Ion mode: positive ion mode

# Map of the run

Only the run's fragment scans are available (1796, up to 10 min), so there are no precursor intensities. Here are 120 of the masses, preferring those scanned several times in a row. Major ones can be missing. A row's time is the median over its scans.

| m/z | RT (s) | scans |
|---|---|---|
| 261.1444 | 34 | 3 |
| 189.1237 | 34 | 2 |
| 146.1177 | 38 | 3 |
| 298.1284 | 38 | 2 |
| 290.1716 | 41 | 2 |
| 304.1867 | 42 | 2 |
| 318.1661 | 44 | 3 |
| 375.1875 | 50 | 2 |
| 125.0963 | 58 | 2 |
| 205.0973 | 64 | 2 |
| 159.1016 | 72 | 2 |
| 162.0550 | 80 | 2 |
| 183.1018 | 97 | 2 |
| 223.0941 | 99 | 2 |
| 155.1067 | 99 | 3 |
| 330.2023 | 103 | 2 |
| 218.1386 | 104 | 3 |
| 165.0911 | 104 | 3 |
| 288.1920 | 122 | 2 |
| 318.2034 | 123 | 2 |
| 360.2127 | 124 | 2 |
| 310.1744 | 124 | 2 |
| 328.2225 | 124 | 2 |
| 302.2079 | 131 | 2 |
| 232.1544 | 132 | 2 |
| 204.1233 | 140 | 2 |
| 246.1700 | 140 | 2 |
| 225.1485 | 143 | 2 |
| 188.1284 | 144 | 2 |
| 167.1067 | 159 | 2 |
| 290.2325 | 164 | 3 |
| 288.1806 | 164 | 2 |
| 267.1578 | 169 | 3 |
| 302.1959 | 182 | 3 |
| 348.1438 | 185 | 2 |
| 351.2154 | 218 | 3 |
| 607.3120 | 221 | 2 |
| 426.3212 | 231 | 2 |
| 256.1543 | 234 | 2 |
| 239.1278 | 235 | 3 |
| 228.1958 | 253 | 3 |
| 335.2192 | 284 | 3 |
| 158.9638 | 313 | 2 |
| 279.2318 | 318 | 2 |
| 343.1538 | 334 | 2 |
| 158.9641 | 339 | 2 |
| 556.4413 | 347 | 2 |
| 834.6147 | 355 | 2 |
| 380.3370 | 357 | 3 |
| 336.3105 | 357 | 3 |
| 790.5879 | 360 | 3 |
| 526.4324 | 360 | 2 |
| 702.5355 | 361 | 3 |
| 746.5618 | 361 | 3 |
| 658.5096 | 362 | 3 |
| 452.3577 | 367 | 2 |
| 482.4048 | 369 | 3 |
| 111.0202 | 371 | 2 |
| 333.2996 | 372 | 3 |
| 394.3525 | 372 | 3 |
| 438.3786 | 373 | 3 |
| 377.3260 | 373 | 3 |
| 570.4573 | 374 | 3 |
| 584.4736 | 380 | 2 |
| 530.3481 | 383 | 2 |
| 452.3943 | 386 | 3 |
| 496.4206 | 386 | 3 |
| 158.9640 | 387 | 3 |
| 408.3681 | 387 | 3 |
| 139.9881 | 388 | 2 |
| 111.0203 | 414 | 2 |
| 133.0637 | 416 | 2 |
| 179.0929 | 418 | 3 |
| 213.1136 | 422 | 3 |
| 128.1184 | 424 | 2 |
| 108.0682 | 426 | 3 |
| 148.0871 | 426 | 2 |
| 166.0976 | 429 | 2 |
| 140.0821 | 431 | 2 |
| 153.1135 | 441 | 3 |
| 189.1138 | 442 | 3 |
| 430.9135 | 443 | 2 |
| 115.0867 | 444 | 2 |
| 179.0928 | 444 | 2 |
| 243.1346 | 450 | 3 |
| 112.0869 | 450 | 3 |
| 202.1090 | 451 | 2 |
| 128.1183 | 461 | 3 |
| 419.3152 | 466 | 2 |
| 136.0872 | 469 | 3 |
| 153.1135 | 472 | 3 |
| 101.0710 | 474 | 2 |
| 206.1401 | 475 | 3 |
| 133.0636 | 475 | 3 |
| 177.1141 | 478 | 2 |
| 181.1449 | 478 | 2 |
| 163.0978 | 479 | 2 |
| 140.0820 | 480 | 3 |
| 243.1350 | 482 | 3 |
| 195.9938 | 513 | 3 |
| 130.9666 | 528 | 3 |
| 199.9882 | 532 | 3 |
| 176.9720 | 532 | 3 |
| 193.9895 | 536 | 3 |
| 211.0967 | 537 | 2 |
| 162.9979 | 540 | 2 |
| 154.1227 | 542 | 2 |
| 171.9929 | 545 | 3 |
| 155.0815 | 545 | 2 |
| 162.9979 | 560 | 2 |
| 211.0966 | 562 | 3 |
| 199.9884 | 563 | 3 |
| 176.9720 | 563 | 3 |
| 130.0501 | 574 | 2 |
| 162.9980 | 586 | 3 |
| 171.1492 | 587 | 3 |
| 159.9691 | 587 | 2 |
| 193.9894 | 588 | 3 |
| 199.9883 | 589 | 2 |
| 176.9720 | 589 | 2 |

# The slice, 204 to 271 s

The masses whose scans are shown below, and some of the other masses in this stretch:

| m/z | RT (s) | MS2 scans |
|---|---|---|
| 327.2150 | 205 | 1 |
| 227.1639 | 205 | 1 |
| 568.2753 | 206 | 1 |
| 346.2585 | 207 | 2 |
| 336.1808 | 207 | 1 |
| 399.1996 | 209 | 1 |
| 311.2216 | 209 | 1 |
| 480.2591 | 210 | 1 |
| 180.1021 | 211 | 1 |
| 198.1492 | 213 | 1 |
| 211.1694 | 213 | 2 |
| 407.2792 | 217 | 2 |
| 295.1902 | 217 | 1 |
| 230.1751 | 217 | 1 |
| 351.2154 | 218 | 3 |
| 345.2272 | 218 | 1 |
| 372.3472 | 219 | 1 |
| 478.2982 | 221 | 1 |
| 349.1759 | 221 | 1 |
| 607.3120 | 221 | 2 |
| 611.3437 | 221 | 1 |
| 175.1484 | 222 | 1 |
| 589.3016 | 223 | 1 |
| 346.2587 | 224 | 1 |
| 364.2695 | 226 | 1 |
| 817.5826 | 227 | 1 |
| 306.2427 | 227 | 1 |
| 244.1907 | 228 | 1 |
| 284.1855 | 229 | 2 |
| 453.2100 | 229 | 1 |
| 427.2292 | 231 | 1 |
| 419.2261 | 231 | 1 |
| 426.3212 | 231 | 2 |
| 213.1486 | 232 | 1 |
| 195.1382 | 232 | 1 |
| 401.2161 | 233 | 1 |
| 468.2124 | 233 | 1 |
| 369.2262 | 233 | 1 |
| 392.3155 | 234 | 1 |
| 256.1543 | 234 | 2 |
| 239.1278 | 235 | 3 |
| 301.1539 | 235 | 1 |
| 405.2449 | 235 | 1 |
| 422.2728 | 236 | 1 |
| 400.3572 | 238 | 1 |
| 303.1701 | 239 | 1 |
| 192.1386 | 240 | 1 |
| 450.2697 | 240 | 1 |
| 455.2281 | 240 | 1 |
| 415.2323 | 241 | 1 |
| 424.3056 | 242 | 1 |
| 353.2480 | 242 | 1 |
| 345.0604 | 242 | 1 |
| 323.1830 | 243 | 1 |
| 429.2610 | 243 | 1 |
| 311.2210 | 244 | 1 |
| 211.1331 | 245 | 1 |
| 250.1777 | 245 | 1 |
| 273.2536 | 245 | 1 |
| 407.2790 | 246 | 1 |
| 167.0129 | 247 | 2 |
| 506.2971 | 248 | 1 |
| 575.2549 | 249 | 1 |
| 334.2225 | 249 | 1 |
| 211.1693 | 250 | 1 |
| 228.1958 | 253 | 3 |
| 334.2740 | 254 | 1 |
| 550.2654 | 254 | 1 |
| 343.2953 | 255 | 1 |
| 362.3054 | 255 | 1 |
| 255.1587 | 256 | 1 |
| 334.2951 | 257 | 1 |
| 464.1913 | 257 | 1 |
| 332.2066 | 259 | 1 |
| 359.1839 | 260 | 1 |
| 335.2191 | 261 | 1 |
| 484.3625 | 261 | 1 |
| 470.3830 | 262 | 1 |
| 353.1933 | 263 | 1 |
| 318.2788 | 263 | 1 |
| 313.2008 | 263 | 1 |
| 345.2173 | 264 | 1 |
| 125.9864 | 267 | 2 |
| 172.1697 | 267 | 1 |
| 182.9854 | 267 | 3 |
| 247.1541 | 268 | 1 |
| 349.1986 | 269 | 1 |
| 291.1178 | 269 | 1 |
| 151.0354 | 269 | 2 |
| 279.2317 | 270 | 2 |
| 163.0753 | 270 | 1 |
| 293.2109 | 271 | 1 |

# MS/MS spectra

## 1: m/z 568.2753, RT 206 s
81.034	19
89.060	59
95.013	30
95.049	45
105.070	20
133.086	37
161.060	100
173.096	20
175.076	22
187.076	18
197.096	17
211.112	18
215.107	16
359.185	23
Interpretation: Ion C28H42NO11+, likely [M+NH4]+ of C28H38O11; structure open.
Fragment ions:
81.034 = C5H5O+
89.060 = C4H9O2+
95.013 = C5H3O2+
95.049 = C6H7O+
105.070 = C8H9+
133.086 = C6H13O3+
161.060 = C10H9O2+
173.096 = C12H13O+
175.076 = C11H11O2+
187.076 = C12H11O2+
197.096 = C14H13O+
211.112 = C15H15O+
215.107 = C14H15O2+
359.185 = C21H27O5+

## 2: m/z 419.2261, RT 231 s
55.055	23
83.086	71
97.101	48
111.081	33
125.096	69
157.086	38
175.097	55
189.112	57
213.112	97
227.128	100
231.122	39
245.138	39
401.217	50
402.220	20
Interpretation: Tentative composition C20H35O9+.
Fragment ions:
55.055 = C4H7+
83.086 = C6H11+
97.101 = C7H13+
111.081 = C7H11O+
125.096 = C8H13O+
157.086 = C8H13O3+
175.097 = C8H15O4+
189.112 = C9H17O4+
213.112 = C11H17O4+
227.128 = C12H19O4+ (C8H16O5 lost)
231.122 = C11H19O5+ (C9H16O4 lost)
245.138 = C12H21O5+ (C8H14O4 lost)
401.217 = C20H33O8+ (H2O lost)

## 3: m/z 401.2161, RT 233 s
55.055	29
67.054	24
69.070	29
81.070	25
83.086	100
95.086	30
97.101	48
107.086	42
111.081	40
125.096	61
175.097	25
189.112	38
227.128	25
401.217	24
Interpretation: Tentative composition C20H33O8+.
Fragment ions:
55.055 = C4H7+
67.054 = C5H7+
69.070 = C5H9+
81.070 = C6H9+
83.086 = C6H11+
95.086 = C7H11+
97.101 = C7H13+
107.086 = C8H11+
111.081 = C7H11O+
125.096 = C8H13O+
175.097 = C8H15O4+
189.112 = C9H17O4+
227.128 = C12H19O4+ (C8H14O4 lost)
401.217 = precursor

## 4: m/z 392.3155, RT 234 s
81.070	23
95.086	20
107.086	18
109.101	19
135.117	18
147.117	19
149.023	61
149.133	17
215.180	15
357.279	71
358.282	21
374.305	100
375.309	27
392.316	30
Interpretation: Tentatively CC(CCC(=O)O)C1CCC2C3C(O)CC4CC(N)CCC4(C)C3CCC12C or a related isomer (C24H41NO3, [M+H]+). Likely class: Steroids and steroid derivatives.
Structure candidates for C24H41NO3 [M+H]+, most likely first:
CC(CCC(=O)O)C1CCC2C3C(O)CC4CC(N)CCC4(C)C3CCC12C (0.12)
CC(CCC(=O)O)C1CCC2C3CCC4CC(N)CCC4(C)C3CC(O)C12C (0.08)
something else (0.80)
Fragment ions:
81.070 = C6H9+
95.086 = C7H11+
107.086 = C8H11+
109.101 = C8H13+
135.117 = C10H15+
147.117 = C11H15+
149.023 = C8H5O3+
149.133 = C11H17+
215.180 = C16H23+ (C8H19NO3 lost)
357.279 = C24H37O2+ (H2O + NH3 lost)
374.305 = C24H40NO2+ (H2O lost)
392.316 = precursor

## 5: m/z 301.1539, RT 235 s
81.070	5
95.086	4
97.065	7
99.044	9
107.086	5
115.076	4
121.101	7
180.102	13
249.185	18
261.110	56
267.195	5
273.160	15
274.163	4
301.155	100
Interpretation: Tentative composition C17H21N2O3+. A better scan would help confirm this.

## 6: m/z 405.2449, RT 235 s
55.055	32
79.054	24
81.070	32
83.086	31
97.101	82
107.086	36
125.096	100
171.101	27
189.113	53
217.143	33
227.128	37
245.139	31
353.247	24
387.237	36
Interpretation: Fragments with one fitting formula: 171.101 C9H15O3+, 125.096 C8H13O+, 107.086 C8H11+, 97.101 C7H13+, 83.086 C6H11+, 81.070 C6H9+, 79.054 C6H7+, 55.055 C4H7+. Formula: undetermined. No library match.

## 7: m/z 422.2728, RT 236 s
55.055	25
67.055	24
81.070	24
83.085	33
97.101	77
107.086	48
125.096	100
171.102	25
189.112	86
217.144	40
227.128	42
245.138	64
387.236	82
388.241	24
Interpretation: Losses from the precursor: H2O + NH3 to 387.236. Fragments with one fitting formula: 171.102 C9H15O3+, 125.096 C8H13O+, 107.086 C8H11+, 97.101 C7H13+, 83.085 C6H11+, 81.070 C6H9+, 67.055 C5H7+, 55.055 C4H7+. Formula: undetermined. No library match.

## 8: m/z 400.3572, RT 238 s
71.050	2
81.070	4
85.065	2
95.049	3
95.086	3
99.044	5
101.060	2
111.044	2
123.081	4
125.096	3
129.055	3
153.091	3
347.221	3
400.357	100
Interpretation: Fragments with one fitting formula: 153.091 C9H13O2+, 129.055 C6H9O3+, 125.096 C8H13O+, 123.081 C8H11O+, 111.044 C6H7O2+, 101.060 C5H9O2+, 99.044 C5H7O2+, 95.086 C7H11+, 95.049 C6H7O+, 85.065 C5H9O+, 81.070 C6H9+, 71.050 C4H7O+. Formula: undetermined. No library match.

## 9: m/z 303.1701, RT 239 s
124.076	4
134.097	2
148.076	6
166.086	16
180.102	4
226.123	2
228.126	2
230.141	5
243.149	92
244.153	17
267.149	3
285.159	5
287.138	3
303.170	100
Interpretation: Tentatively CCC1=C(C)C(=O)NC1=Cc1[nH]c(C)c(CCC(=O)O)c1C or a related isomer (C17H22N2O3, [M+H]+). Likely class: Tetrapyrroles and derivatives.
Structure candidates for C17H22N2O3 [M+H]+, most likely first:
CCC1=C(C)C(=O)NC1=Cc1[nH]c(C)c(CCC(=O)O)c1C (0.29)
CCC1=C(CC)C(=Cc2[nH]cc(CCC(=O)O)c2C)NC1=O (0.05)
CCC1=C(C)C(=O)NC1=Cc1cc(C)c(CCCC(=O)O)[nH]1 (0.04)
something else (0.62)
Fragment ions:
124.076 = C7H10NO+ (C10H13NO2 lost)
148.076 = C9H10NO+ (C8H13NO2 lost)
166.086 = C9H12NO2+ (C8H11NO lost)
180.102 = C10H14NO2+ (C7H9NO lost)
243.149 = C15H19N2O+ (C2H4O2 lost)
285.159 = C17H21N2O2+ (H2O lost)
303.170 = precursor

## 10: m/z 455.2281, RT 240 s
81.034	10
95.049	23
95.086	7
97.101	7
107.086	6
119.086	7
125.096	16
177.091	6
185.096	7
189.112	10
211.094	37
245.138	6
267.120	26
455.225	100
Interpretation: Fragments with one fitting formula: 125.096 C8H13O+, 119.086 C9H11+, 107.086 C8H11+, 97.101 C7H13+, 95.086 C7H11+, 95.049 C6H7O+, 81.034 C5H5O+. Formula: undetermined. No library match.

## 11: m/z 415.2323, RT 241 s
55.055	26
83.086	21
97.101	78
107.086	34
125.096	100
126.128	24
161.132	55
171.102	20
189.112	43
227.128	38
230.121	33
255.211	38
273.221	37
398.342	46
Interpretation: Fragments with one fitting formula: 171.102 C9H15O3+, 161.132 C12H17+, 126.128 C8H16N+, 125.096 C8H13O+, 107.086 C8H11+, 97.101 C7H13+, 83.086 C6H11+, 55.055 C4H7+. Formula: undetermined. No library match.

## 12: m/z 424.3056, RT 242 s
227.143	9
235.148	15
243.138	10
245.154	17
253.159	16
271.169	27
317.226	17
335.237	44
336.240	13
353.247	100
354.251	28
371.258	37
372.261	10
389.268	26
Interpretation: Tentatively 7-Ketodeoxycholic acid, CC(CCC(=O)O)C1CCC2C3C(=O)CC4CC(O)CCC4(C)C3CC(O)C12C (C24H38O5, [M+NH4]+). Likely class: Steroids and steroid derivatives.
Structure candidates for C24H38O5 [M+NH4]+, most likely first:
7-Ketodeoxycholic acid, CC(CCC(=O)O)C1CCC2C3C(=O)CC4CC(O)CCC4(C)C3CC(O)C12C (0.67)
something else (0.33)
Fragment ions:
227.143 = C16H19O+
335.237 = C24H31O+
353.247 = C24H33O2+
371.258 = C24H35O3+ (2 H2O + NH3 lost)
389.268 = C24H37O4+ (H2O + NH3 lost)

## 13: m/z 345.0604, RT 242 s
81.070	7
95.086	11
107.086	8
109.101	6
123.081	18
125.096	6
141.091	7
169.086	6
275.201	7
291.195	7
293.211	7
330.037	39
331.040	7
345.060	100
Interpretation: The ion is C17H13O8+.

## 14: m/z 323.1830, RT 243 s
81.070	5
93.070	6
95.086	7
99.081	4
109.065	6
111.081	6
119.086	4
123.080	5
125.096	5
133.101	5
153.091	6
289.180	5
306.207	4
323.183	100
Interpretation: Ion C16H28NaO5+, likely [M+Na]+ of C16H28O5; structure open. This ion alone may not settle the call.
Fragment ions:
81.070 = C6H9+
93.070 = C7H9+
95.086 = C7H11+
99.081 = C6H11O+
109.065 = C7H9O+
111.081 = C7H11O+
119.086 = C9H11+
123.080 = C8H11O+
125.096 = C8H13O+ (C8H15NaO4 lost)
133.101 = C10H13+
153.091 = C9H13O2+ (C7H15NaO3 lost)
323.183 = precursor

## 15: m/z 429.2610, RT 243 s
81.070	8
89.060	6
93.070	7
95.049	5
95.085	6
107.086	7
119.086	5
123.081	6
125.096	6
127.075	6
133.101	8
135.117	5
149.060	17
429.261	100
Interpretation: Appears at about the same time as scan 12, and the two masses fit one molecule, C24H38O5, as [M+NH4]+ there and [M+Na]+ here. That would make the ion C24H38NaO5+.
Fragment ions:
81.070 = C6H9+
93.070 = C7H9+
95.049 = C6H7O+
95.085 = C7H11+
107.086 = C8H11+
119.086 = C9H11+
123.081 = C8H11O+
125.096 = C8H13O+
127.075 = C7H11O2+
133.101 = C10H13+
135.117 = C10H15+
149.060 = C9H9O2+
429.261 = precursor

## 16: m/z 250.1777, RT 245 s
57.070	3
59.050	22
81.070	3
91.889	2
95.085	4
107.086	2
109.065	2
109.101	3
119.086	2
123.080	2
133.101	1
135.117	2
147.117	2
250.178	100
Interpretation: Tentatively 13-aminotridec-8-enoic acid, NCCCCC=CCCCCCCC(=O)O or a related isomer (C13H25NO2, [M+Na]+). Likely class: Fatty Acyls. This ion alone may not settle the call.
Fragment ions:
57.070 = C4H9+ (C9H16NNaO2 lost)
59.050 = C3H7O+ (C10H18NNaO lost)
81.070 = C6H9+ (C7H16NNaO2 lost)
95.085 = C7H11+ (C6H14NNaO2 lost)
107.086 = C8H11+
109.065 = C7H9O+
109.101 = C8H13+ (C5H12NNaO2 lost)
119.086 = C9H11+
123.080 = C8H11O+
133.101 = C10H13+
135.117 = C10H15+
147.117 = C11H15+
250.178 = precursor

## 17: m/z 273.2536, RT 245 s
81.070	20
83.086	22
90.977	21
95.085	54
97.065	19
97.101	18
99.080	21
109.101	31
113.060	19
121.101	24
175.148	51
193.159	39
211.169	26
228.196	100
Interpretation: Losses from the precursor: C2H7N to 228.196. Fragments with one fitting formula: 109.101 C8H13+, 99.080 C6H11O+, 97.101 C7H13+, 95.085 C7H11+, 83.086 C6H11+, 81.070 C6H9+. Formula candidates: C15H33N2O2+, score 0.32. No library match.

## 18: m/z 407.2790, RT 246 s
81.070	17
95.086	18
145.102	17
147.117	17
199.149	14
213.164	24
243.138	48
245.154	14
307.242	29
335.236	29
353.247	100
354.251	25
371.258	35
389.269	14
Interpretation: Appears at about the same time as scan 12, and the two masses fit one molecule, C24H38O5, as [M+NH4]+ there and [M+H]+ here. Without that clue: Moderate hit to 3-alpha-7-beta-12-keto, CC(CCC(=O)O)C1CCC2C3C(O)CC4CC(O)CCC4(C)C3CC(=O)C12C; C24H38O5 as [M+H]+. The formula is firmer than the structure. Belongs to Steroids and steroid derivatives.
Fragment ions:
81.070 = C6H9+
95.086 = C7H11+
145.102 = C11H13+
147.117 = C11H15+
199.149 = C15H19+
213.164 = C16H21+ (C8H18O5 lost)
245.154 = C16H21O2+ (C8H18O3 lost)
307.242 = C23H31+
335.236 = C24H31O+
353.247 = C24H33O2+ (3 H2O lost)
371.258 = C24H35O3+ (2 H2O lost)
389.269 = C24H37O4+ (H2O lost)

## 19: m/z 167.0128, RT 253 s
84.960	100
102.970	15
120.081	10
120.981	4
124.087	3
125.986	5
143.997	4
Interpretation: Likely calcium adduct ion: CaC5H7N2O2+.

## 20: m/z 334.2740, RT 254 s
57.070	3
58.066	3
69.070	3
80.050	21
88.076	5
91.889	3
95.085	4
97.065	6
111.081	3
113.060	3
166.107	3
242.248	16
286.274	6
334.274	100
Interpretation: Ion C21H36NO2+, likely [M]+ of C21H36NO2; structure open.
Structure candidates for C21H36NO2 [M]+, most likely first:
16-pyridin-1-ium-1-ylhexadecanoic acid, O=C(O)CCCCCCCCCCCCCCC[n+]1ccccc1 (0.44)
something else (0.56)
Fragment ions:
57.070 = C4H9+
58.066 = C3H8N+
69.070 = C5H9+
80.050 = C5H6N+
88.076 = C4H10NO+
95.085 = C7H11+
97.065 = C6H9O+
111.081 = C7H11O+
113.060 = C6H9O2+
242.248 = C15H32NO+ (C6H4O lost)
334.274 = precursor

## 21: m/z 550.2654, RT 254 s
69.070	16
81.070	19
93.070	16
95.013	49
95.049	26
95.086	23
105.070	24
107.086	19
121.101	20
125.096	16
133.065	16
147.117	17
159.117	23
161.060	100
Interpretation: Ion C28H40NO10+, likely [M+NH4]+ of C28H36O10; structure open.
Structure candidates for C28H36O10 [M+NH4]+, most likely first:
Nomilinic acid, CC(=O)OC(CC(=O)O)C1(C)C(C(C)(C)O)CC(=O)C2(C)C1CCC1(C)C(c3ccoc3)OC(=O)C3OC312 (0.34)
CC(=O)OC1CC2C(C)(C)OC(=O)CC(O)C2(C)C2C(O)CC3(C)C(c4ccoc4)OC(=O)C4OC43C12C (0.03)
something else (0.63)
Fragment ions:
69.070 = C5H9+
81.070 = C6H9+
93.070 = C7H9+
95.013 = C5H3O2+
95.049 = C6H7O+
95.086 = C7H11+
105.070 = C8H9+
107.086 = C8H11+
121.101 = C9H13+
125.096 = C8H13O+
133.065 = C9H9O+
147.117 = C11H15+
159.117 = C12H15+
161.060 = C10H9O2+

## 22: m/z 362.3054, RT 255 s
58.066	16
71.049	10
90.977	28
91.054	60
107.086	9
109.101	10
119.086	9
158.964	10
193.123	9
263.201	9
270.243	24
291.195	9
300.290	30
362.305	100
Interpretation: [M]+ of C23H40NO2; probably C[N+](C)(CCCCCCCCCCCCCC(=O)O)Cc1ccccc1 or a near isomer.
Fragment ions:
58.066 = C3H8N+
71.049 = C4H7O+
91.054 = C7H7+
107.086 = C8H11+
109.101 = C8H13+
119.086 = C9H11+
193.123 = C12H17O2+ (C11H23N lost)
263.201 = C17H27O2+ (C6H13N lost)
270.243 = C16H32NO2+ (C7H8 lost)
362.305 = precursor

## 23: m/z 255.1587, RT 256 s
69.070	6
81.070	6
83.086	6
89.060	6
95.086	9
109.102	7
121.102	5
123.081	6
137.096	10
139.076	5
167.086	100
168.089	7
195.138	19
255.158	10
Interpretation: Ion C14H23O4+, likely [M+H]+ of C14H22O4; structure open.
Fragment ions:
69.070 = C5H9+ (C9H14O4 lost)
81.070 = C6H9+ (C8H14O4 lost)
83.086 = C6H11+ (C8H12O4 lost)
95.086 = C7H11+ (C7H12O4 lost)
109.102 = C8H13+ (C6H10O4 lost)
121.102 = C9H13+ (C5H10O4 lost)
123.081 = C8H11O+ (C6H12O3 lost)
137.096 = C9H13O+ (C5H10O3 lost)
139.076 = C8H11O2+ (C6H12O2 lost)
167.086 = C13H11+
195.138 = C12H19O2+ (C2H4O2 lost)
255.158 = precursor

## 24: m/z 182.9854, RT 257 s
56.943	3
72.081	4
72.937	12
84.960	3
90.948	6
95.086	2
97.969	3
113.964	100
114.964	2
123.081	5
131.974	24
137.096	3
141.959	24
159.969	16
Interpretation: Reads as inorganic or metal-containing ion.

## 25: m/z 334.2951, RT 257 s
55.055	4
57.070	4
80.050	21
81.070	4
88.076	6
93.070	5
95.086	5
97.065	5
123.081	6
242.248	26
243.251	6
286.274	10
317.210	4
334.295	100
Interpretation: Tentative composition C18H40NO4+.
Fragment ions:
55.055 = C4H7+
57.070 = C4H9+
80.050 = C5H6N+
81.070 = C6H9+
88.076 = C4H10NO+
93.070 = C7H9+
95.086 = C7H11+
97.065 = C6H9O+
123.081 = C8H11O+
242.248 = C15H32NO+ (C3H8O3 lost)
286.274 = C17H36NO2+ (CH4O2 lost)
334.295 = precursor

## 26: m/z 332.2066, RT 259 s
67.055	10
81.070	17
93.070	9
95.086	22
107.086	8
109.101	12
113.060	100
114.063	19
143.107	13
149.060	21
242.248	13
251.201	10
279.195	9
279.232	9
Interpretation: Ion C16H30NO6+, likely [M+NH4]+ of C16H26O6; structure open. A better scan would help confirm this.
Fragment ions:
67.055 = C5H7+
81.070 = C6H9+
93.070 = C7H9+
95.086 = C7H11+
107.086 = C8H11+
109.101 = C8H13+
113.060 = C6H9O2+
143.107 = C8H15O2+ (C8H15NO4 lost)
149.060 = C9H9O2+

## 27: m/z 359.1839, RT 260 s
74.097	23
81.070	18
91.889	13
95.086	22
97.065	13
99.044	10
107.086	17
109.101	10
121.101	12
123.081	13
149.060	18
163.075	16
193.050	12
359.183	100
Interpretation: Tentative composition C19H28NaO5+. A better scan would help confirm this.
Fragment ions:
81.070 = C6H9+
95.086 = C7H11+
97.065 = C6H9O+
99.044 = C5H7O2+
107.086 = C8H11+
109.101 = C8H13+
121.101 = C9H13+
123.081 = C8H11O+
149.060 = C9H9O2+
163.075 = C10H11O2+ (C9H17NaO3 lost)
193.050 = C10H9O4+ (C9H19NaO lost)
359.183 = precursor

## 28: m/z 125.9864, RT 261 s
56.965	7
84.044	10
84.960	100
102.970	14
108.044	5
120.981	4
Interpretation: Likely calcium adduct ion: CaC3H4NO2+.

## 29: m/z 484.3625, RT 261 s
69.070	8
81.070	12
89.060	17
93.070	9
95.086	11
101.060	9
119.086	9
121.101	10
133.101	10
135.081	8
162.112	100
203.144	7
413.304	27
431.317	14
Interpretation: Tentative composition C27H50NO6+.
Fragment ions:
69.070 = C5H9+
81.070 = C6H9+
93.070 = C7H9+
95.086 = C7H11+
101.060 = C5H9O2+
119.086 = C9H11+
121.101 = C9H13+
133.101 = C10H13+
135.081 = C9H11O+
162.112 = C7H16NO3+
203.144 = C14H19O+
431.317 = C27H43O4+ (2 H2O + NH3 lost)

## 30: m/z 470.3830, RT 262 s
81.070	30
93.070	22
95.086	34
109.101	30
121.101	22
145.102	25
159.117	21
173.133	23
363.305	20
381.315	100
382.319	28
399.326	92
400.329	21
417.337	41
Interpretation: Tentatively 5beta-Bufol, CC(CCCC(C)(O)CO)C1CCC2C3C(O)CC4CC(O)CCC4(C)C3CC(O)C12C or a related isomer (C27H48O5, [M+NH4]+). A better scan would help confirm this.
Structure candidates for C27H48O5 [M+NH4]+, most likely first:
5beta-Bufol, CC(CCCC(C)(O)CO)C1CCC2C3C(O)CC4CC(O)CCC4(C)C3CC(O)C12C (0.10)
Latimerol, CC(CCCC(CO)CO)C1CCC2C3C(O)CC4CC(O)CCC4(C)C3CC(O)C12C (0.10)
CC(CCCC(CO)CO)C1CCC2C3C(O)CC4CC(O)CCC4(C)C3C(O)CC12C (0.03)
something else (0.77)
Fragment ions:
81.070 = C6H9+
93.070 = C7H9+
95.086 = C7H11+
109.101 = C8H13+
121.101 = C9H13+
145.102 = C11H13+
159.117 = C12H15+
173.133 = C13H17+
381.315 = C27H41O+
399.326 = C27H43O2+
417.337 = C27H45O3+ (2 H2O + NH3 lost)

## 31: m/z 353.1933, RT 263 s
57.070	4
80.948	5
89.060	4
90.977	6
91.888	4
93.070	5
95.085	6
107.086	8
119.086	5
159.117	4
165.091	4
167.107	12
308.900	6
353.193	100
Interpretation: Ion C17H30NaO6+, likely [M+Na]+ of C17H30O6; structure open. Likely class: Fatty Acyls. This ion alone may not settle the call.
Fragment ions:
57.070 = C4H9+
89.060 = C4H9O2+
93.070 = C7H9+
95.085 = C7H11+
107.086 = C8H11+
119.086 = C9H11+
159.117 = C12H15+
165.091 = C10H13O2+
167.107 = C10H15O2+ (C7H15NaO4 lost)
353.193 = precursor

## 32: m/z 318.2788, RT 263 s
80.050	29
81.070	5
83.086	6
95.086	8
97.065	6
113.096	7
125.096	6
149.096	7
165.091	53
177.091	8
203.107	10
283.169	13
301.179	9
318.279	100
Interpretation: Tentative composition C21H36NO+.

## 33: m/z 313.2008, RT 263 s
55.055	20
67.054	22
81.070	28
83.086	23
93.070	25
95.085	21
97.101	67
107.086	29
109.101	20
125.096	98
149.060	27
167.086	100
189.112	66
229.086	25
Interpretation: Tentative composition C17H29O5+.
Fragment ions:
55.055 = C4H7+
67.054 = C5H7+
81.070 = C6H9+
83.086 = C6H11+
93.070 = C7H9+
95.085 = C7H11+
97.101 = C7H13+
107.086 = C8H11+
109.101 = C8H13+
125.096 = C8H13O+ (C9H16O4 lost)
149.060 = C9H9O2+
167.086 = C13H11+
189.112 = C9H17O4+ (C8H12O lost)

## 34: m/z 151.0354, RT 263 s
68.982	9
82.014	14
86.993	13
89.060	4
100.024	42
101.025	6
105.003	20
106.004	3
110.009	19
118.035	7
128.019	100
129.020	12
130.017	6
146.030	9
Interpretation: Likely magnesium adduct ion: MgC5H7N2O2+.

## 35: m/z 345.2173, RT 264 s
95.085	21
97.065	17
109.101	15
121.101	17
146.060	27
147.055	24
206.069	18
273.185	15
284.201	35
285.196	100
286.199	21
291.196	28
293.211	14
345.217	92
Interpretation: Ion C20H29N2O3+, likely [M+H]+ of C20H28N2O3; structure open. A better scan would help confirm this.
Fragment ions:
95.085 = C7H11+
97.065 = C6H9O+
109.101 = C8H13+
121.101 = C9H13+
146.060 = C9H8NO+ (C11H21NO2 lost)
147.055 = C8H7N2O+ (C12H22O2 lost)
206.069 = C10H10N2O3+•
273.185 = C18H25O2+ (C2H4N2O lost)
284.201 = C19H26NO+ (CH3NO2 lost)
285.196 = C18H25N2O+ (C2H4O2 lost)
291.196 = C18H27O3+ (C2H2N2 lost)
345.217 = precursor

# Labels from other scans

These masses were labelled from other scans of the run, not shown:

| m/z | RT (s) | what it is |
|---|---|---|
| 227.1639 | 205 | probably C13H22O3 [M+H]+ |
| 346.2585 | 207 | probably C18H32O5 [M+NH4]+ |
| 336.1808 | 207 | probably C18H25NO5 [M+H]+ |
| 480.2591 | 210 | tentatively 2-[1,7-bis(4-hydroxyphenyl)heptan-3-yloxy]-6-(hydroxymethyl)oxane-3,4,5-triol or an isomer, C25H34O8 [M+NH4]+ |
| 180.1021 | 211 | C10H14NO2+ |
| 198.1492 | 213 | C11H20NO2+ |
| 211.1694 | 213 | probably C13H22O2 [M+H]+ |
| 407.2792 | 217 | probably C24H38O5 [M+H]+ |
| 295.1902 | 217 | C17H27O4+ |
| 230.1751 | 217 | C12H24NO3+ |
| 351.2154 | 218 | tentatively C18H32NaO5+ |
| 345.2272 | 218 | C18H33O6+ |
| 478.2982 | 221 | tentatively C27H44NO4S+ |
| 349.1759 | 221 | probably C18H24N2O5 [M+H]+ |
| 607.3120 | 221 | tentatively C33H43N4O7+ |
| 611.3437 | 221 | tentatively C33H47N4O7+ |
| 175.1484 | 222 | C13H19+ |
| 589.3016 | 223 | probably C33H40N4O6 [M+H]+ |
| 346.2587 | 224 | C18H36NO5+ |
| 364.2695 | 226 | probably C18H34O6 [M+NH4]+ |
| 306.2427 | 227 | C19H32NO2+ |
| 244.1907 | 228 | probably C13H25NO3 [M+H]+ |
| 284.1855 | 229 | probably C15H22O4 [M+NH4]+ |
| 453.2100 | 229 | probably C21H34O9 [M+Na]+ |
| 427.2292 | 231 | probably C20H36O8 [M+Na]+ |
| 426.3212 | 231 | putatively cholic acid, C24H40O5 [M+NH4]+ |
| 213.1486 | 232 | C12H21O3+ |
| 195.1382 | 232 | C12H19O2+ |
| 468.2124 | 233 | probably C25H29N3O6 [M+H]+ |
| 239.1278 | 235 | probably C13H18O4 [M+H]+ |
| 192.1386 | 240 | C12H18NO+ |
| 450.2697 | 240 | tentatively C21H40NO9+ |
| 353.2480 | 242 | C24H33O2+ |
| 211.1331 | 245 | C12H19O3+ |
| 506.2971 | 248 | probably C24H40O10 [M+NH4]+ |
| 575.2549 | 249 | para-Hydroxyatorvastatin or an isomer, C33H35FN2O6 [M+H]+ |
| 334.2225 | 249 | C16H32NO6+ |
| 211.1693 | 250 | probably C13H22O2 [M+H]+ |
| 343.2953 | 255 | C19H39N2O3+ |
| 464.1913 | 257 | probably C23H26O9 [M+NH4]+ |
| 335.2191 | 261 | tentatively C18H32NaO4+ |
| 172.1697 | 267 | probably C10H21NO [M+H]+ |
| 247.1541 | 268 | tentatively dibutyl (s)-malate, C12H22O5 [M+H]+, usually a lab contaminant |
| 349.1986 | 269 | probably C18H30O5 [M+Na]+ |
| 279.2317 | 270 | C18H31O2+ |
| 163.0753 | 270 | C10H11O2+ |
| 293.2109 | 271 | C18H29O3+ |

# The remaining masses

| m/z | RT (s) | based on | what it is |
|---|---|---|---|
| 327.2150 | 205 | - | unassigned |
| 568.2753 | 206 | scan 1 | probably C28H38O11 [M+NH4]+ |
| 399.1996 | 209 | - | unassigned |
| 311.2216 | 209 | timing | probably [M+H-H2O]+ of the molecule that gives 346.2585 (C18H32O5) |
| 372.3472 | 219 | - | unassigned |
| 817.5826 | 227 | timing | probably [2M+H]+ of the molecule that gives 426.3212 (putatively cholic acid) |
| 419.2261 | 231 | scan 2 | tentatively C20H35O9+ |
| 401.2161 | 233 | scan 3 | tentatively C20H33O8+ |
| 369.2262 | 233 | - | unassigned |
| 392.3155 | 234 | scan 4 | tentatively CC(CCC(=O)O)C1CCC2C3C(O)CC4CC(N)CCC4(C)C3CCC12C or an isomer, C24H41NO3 [M+H]+ |
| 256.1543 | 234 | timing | probably [M+NH4]+ of the molecule that gives 239.1278 (C13H18O4) |
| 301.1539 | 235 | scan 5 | tentatively C17H21N2O3+ |
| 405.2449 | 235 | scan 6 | unassigned |
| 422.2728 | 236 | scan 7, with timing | probably [M+NH4]+ of the molecule that gives 427.2292 (C20H36O8) |
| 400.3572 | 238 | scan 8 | unassigned |
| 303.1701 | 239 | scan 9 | tentatively CCC1=C(C)C(=O)NC1=Cc1[nH]c(C)c(CCC(=O)O)c1C or an isomer, C17H22N2O3 [M+H]+ |
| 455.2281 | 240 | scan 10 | unassigned |
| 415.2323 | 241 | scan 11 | unassigned |
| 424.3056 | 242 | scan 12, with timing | tentatively 7-Ketodeoxycholic acid, C24H38O5 [M+NH4]+, though it may just be [M+NH4]+ of the molecule that gives 407.2790 (tentatively 3-alpha-7-beta-12-keto or an isomer) |
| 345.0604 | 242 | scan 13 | probably C17H13O8+ |
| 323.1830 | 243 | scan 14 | probably C16H28O5 [M+Na]+ |
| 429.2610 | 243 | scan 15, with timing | probably [M+Na]+ of the molecule that gives 407.2790 (tentatively 3-alpha-7-beta-12-keto or an isomer) |
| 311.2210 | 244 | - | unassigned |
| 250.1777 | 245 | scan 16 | tentatively 13-aminotridec-8-enoic acid or an isomer, C13H25NO2 [M+Na]+ |
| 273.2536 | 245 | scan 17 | unassigned |
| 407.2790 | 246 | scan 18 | tentatively 3-alpha-7-beta-12-keto or an isomer, C24H38O5 [M+H]+ |
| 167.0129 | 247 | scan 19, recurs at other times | probably a calcium adduct ion (perhaps background, or a peak's tail) |
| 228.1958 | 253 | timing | probably [M+NH4]+ of the molecule that gives 211.1693 (C13H22O2) |
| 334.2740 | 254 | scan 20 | probably C21H36NO2 [M]+ |
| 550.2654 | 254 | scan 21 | probably C28H36O10 [M+NH4]+ |
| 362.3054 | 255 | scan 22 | likely C[N+](C)(CCCCCCCCCCCCCC(=O)O)Cc1ccccc1 or an isomer, C23H40NO2 [M]+ |
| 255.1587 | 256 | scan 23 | probably C14H22O4 [M+H]+ |
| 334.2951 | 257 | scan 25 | tentatively C18H40NO4+ |
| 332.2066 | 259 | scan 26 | probably C16H26O6 [M+NH4]+ |
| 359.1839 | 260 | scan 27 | tentatively C19H28NaO5+ |
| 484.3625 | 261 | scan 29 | tentatively C27H50NO6+ |
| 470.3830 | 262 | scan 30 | tentatively 5beta-Bufol or an isomer, C27H48O5 [M+NH4]+ |
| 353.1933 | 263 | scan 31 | probably C17H30O6 [M+Na]+ |
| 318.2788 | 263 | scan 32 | tentatively C21H36NO+ |
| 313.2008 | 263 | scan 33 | tentatively C17H29O5+ |
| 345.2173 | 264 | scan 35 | probably C20H28N2O3 [M+H]+ |
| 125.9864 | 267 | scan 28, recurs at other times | probably a calcium adduct ion (perhaps background, or a peak's tail) |
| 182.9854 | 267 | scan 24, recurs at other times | probably an inorganic or metal-containing ion (perhaps background, or a peak's tail) |
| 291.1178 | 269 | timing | probably [M+2Na-H]+ of the molecule that gives 247.1541 (tentatively dibutyl (s)-malate), usually a lab contaminant |
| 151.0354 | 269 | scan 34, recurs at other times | probably a magnesium adduct ion (perhaps background, or a peak's tail) |

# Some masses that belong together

- At 207 s, 2 masses probably come from one molecule, C18H32O5: 346.2585 [M+NH4]+ and 311.2216 [M+H-H2O]+.
- At 231 s, 2 masses probably come from one molecule, C20H36O8: 427.2292 [M+Na]+ and 422.2728 [M+NH4]+.
- At 231 s, 2 masses probably come from one molecule, putatively cholic acid (C24H40O5): 426.3212 [M+NH4]+ and 817.5826 [2M+H]+.
- At 235 s, 2 masses probably come from one molecule, C13H18O4: 239.1278 [M+H]+ and 256.1543 [M+NH4]+.
- At 246 s, 2 masses probably come from one molecule, tentatively 3-alpha-7-beta-12-keto or an isomer (C24H38O5): 407.2790 [M+H]+ and 429.2610 [M+Na]+.
- At 250 s, 2 masses probably come from one molecule, C13H22O2: 211.1693 [M+H]+ and 228.1958 [M+NH4]+.
- At 268 s, 2 masses probably come from one molecule, tentatively dibutyl (s)-malate (C12H22O5), usually a lab contaminant: 247.1541 [M+H]+ and 291.1178 [M+2Na-H]+.